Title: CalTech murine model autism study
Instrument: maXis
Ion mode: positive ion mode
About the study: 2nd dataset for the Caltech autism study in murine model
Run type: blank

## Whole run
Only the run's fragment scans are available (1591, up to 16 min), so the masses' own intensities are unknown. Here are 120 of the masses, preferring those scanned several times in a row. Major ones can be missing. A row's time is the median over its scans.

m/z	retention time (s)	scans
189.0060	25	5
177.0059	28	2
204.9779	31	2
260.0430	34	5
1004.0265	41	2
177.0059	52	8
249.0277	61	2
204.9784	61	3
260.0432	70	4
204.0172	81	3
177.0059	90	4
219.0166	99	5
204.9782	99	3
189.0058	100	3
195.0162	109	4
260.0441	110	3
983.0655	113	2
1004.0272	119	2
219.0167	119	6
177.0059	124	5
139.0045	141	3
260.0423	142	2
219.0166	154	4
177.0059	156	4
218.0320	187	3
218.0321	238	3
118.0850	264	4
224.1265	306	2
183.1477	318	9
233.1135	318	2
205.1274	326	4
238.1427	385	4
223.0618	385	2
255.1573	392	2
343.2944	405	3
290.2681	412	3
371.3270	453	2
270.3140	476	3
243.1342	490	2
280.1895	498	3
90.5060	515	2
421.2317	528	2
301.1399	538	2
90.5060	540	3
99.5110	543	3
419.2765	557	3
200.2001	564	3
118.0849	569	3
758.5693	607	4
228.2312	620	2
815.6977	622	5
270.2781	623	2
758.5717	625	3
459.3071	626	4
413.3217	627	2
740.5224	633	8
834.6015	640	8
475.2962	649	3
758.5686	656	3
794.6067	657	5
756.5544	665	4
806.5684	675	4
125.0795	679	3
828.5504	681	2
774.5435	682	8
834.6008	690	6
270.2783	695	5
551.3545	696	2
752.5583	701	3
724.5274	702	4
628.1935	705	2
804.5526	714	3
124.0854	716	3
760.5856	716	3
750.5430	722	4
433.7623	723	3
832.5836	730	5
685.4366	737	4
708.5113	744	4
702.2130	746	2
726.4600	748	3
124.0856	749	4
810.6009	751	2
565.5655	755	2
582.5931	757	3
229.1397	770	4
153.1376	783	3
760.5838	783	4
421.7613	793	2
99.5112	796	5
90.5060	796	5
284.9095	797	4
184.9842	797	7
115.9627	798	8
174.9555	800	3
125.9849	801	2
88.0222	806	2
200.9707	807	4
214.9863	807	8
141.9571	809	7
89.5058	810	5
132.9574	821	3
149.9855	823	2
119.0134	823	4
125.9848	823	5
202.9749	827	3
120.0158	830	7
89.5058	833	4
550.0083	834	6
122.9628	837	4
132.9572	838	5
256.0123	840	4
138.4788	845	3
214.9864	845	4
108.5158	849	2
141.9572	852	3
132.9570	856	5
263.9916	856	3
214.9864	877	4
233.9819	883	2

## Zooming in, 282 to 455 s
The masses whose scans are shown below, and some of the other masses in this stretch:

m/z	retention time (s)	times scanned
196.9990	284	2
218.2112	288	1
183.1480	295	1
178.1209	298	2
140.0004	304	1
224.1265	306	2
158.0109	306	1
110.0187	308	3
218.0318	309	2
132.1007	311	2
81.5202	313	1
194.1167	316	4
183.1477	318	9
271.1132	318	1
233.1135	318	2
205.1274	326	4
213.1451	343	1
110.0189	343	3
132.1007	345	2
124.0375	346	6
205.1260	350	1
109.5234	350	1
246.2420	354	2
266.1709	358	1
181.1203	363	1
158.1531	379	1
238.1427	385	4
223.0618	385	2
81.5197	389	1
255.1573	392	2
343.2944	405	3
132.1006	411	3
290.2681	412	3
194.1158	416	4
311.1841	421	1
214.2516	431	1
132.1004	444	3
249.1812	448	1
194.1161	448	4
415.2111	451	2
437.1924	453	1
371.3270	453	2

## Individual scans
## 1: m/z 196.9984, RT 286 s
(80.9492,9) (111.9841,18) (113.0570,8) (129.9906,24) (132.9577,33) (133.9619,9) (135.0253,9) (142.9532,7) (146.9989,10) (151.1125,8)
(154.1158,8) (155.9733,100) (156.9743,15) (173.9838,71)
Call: Reads as inorganic or metal-containing ion. Confidence 0.80.

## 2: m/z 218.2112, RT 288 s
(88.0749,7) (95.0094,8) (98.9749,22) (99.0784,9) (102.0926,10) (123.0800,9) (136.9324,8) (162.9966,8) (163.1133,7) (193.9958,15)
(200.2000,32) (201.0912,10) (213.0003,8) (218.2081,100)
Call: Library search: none. Formula: undetermined. Precursor loses H2O to 200.2000.

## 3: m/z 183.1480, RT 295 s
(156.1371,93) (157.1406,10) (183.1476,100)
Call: Ion C10H19N2O+, likely [M+H]+ of C10H18N2O; structure open. Confidence 0.99.

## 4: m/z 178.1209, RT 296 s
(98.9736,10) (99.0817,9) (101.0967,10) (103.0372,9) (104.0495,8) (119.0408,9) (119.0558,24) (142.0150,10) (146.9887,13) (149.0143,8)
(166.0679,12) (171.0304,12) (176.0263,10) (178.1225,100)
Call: Best ion formula, uncertain: C11H16NO+. This scan alone may not settle the call.

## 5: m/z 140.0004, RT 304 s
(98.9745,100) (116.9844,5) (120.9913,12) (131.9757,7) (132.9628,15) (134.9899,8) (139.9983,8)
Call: Reads as inorganic or metal-containing ion. This scan alone may not settle the call. Confidence 0.63.

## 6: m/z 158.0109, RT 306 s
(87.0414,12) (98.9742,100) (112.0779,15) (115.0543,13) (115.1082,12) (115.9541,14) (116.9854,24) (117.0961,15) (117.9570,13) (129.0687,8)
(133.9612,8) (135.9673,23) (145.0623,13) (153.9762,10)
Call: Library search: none. Formula candidates: C5H5ClN3O+, score 0.21.

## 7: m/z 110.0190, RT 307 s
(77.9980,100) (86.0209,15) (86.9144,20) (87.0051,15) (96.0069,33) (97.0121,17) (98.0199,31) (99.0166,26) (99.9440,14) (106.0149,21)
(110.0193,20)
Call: Reads as inorganic or metal-containing ion. This scan alone may not settle the call. Confidence 0.80.

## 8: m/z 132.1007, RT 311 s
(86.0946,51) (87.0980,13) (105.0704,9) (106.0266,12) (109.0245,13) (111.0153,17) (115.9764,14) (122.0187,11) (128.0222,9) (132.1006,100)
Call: Ion formula C6H14NO2+; adduct and structure open. This scan alone may not settle the call.

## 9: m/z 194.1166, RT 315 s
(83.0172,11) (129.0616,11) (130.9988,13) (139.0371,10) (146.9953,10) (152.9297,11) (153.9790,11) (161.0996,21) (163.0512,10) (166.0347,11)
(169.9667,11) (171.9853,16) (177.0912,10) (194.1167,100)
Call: Best ion formula, uncertain: C11H16NO2+. This scan alone may not settle the call. Much of the strong signal is not assigned to this ion.

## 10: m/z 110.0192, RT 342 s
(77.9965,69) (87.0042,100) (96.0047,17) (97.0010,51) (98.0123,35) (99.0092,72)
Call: Reads as inorganic or metal-containing ion. Confidence 0.81.

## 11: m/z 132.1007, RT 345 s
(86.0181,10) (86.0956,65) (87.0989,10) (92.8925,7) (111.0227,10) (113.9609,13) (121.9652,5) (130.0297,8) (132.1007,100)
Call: [M+H]+ of C6H13NO2; a weak lead is Leucine, CC(C)CC(N)C(=O)O or something close to it. This scan alone may not settle the call. Confidence 0.54.

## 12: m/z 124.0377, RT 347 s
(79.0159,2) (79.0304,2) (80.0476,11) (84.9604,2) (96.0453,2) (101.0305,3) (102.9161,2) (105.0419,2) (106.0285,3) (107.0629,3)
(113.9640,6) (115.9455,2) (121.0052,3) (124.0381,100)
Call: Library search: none. Formula: undetermined. Precursor loses CO2 to 80.0476, CH3NO to 79.0159.

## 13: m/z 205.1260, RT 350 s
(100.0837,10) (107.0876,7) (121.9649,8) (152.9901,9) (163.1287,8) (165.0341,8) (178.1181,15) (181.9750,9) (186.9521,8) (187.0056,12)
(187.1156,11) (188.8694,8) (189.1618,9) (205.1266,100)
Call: Best ion formula, uncertain: C10H21O2S+. This scan alone may not settle the call.

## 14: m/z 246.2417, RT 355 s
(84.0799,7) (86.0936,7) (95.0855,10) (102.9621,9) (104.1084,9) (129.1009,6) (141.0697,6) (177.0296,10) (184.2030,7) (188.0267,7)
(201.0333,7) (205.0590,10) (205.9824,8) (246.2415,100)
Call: Best ion formula, uncertain: C14H32NO2+. This scan alone may not settle the call.

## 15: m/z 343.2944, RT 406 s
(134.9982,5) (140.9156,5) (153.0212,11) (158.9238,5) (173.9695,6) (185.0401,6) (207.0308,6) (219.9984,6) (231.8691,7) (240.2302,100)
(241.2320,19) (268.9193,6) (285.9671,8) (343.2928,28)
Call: Best ion formula, uncertain: C19H39N2O3+. Confidence 0.89.

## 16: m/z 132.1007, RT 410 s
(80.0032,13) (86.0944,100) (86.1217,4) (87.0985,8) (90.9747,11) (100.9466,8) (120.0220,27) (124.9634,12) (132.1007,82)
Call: Ion formula C6H14NO2+; adduct and structure open. This scan alone may not settle the call.

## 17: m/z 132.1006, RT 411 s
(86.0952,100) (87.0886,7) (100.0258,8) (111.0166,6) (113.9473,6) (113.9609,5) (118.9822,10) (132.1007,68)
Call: [M+H]+ of C6H13NO2; a weak lead is Leucine, CC(C)CC(N)C(=O)O or something close to it. This scan alone may not settle the call. Confidence 0.58.

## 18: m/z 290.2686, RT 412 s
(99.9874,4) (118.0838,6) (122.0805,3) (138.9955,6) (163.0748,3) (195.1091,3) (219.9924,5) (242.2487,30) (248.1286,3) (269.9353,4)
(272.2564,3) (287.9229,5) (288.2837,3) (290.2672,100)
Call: Best ion formula, uncertain: C16H36NO3+.

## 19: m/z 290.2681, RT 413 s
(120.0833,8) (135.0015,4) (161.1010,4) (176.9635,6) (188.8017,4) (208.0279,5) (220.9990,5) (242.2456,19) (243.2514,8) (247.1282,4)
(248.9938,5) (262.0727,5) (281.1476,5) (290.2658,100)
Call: Best ion formula, uncertain: C16H36NO3+.

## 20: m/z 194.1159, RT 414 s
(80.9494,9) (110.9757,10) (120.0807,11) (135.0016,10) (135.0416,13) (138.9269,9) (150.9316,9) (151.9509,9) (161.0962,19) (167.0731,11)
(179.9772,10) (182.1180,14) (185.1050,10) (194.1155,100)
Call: Best ion formula, uncertain: C11H16NO2+. This scan alone may not settle the call.

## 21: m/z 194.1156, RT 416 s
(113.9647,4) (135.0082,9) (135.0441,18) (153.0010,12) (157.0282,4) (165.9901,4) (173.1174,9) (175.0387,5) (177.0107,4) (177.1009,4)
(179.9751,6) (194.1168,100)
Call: Best ion formula, uncertain: C11H16NO2+. This scan alone may not settle the call.

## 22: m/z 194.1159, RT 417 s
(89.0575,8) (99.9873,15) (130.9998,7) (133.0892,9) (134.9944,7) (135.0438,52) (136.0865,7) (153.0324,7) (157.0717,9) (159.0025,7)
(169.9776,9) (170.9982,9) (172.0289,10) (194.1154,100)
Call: Best ion formula, uncertain: C11H16NO2+. This scan alone may not settle the call.

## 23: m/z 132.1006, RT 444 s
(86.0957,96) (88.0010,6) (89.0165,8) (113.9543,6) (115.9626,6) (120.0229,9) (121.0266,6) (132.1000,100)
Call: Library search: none. Formula: undetermined. Precursor loses CH2O2 to 86.0957.

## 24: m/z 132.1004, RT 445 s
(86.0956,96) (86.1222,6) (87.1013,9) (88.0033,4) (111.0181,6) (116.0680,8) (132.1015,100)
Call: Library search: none. Formula: undetermined. Precursor loses CH2O2 to 86.0956.

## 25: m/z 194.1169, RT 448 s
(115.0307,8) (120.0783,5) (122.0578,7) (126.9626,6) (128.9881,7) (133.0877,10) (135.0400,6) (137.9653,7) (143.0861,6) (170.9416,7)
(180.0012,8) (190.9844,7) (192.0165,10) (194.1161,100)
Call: Best ion formula, uncertain: C11H16NO2+.

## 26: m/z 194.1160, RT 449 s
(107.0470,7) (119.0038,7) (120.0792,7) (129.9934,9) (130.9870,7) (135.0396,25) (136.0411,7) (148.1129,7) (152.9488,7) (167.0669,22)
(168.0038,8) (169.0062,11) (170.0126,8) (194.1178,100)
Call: Best ion formula, uncertain: C11H16NO2+. This scan alone may not settle the call.

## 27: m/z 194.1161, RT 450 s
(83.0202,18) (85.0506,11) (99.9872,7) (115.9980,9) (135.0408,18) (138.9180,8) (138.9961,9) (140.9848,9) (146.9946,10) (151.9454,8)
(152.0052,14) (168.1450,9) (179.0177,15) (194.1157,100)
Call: Ion formula C11H16NO2+; adduct and structure open. This scan alone may not settle the call.

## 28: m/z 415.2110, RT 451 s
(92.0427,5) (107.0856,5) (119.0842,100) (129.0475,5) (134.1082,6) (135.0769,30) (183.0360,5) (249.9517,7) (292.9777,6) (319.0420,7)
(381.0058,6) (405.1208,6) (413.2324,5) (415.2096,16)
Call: Ion C24H31O6+, likely [M+H]+ of C24H30O6; structure open. This scan alone may not settle the call. Confidence 0.73.

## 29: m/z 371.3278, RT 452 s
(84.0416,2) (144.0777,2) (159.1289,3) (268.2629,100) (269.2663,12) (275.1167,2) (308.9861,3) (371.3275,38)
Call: Best ion formula, uncertain: C21H43N2O3+. This scan alone may not settle the call. Confidence 0.81.

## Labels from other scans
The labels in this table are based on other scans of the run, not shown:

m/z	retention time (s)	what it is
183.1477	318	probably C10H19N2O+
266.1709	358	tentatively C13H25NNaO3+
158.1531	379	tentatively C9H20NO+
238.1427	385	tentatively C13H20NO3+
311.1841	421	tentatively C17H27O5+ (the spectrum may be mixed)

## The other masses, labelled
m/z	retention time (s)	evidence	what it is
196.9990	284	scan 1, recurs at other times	probably an inorganic or metal-containing ion (perhaps background, or a peak's tail)
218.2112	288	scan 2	unknown
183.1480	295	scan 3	probably C10H18N2O [M+H]+
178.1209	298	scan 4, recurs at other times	tentatively C11H16NO+ (perhaps background, or a peak's tail)
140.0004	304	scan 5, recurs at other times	probably an inorganic or metal-containing ion (perhaps background, or a peak's tail)
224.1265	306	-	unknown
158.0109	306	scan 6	unknown
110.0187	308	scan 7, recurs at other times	probably an inorganic or metal-containing ion (perhaps background, or a peak's tail)
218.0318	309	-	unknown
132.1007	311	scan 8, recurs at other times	probably C6H14NO2+ (perhaps background, or a peak's tail)
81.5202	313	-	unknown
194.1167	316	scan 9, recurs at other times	tentatively C11H16NO2+ (the spectrum may be mixed) (perhaps background, or a peak's tail)
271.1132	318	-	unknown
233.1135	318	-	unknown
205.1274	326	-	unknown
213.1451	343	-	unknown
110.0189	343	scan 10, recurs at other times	probably an inorganic or metal-containing ion (perhaps background, or a peak's tail)
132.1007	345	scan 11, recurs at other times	tentatively Leucine or an isomer, C6H13NO2 [M+H]+ (perhaps background, or a peak's tail)
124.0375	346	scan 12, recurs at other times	unknown (perhaps background, or a peak's tail)
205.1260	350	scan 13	tentatively C10H21O2S+
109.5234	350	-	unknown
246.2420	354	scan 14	tentatively C14H32NO2+
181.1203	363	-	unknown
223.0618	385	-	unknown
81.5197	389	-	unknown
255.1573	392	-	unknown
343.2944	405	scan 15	tentatively C19H39N2O3+
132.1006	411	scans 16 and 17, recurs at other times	tentatively Leucine or an isomer, C6H13NO2 [M+H]+ (perhaps background, or a peak's tail)
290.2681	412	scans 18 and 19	tentatively C16H36NO3+
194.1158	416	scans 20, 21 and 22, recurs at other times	tentatively C11H16NO2+ (perhaps background, or a peak's tail)
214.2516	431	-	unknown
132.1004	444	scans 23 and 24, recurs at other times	unknown (perhaps background, or a peak's tail)
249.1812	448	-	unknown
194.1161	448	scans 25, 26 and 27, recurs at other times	tentatively C11H16NO2+ (perhaps background, or a peak's tail)
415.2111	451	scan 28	probably C24H30O6 [M+H]+
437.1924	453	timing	probably [M+Na]+ of the molecule that gives 415.2111 (C24H30O6)
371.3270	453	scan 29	tentatively C21H43N2O3+

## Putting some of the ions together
- At 451 s, 2 masses probably come from one molecule, C24H30O6: 415.2111 [M+H]+ and 437.1924 [M+Na]+.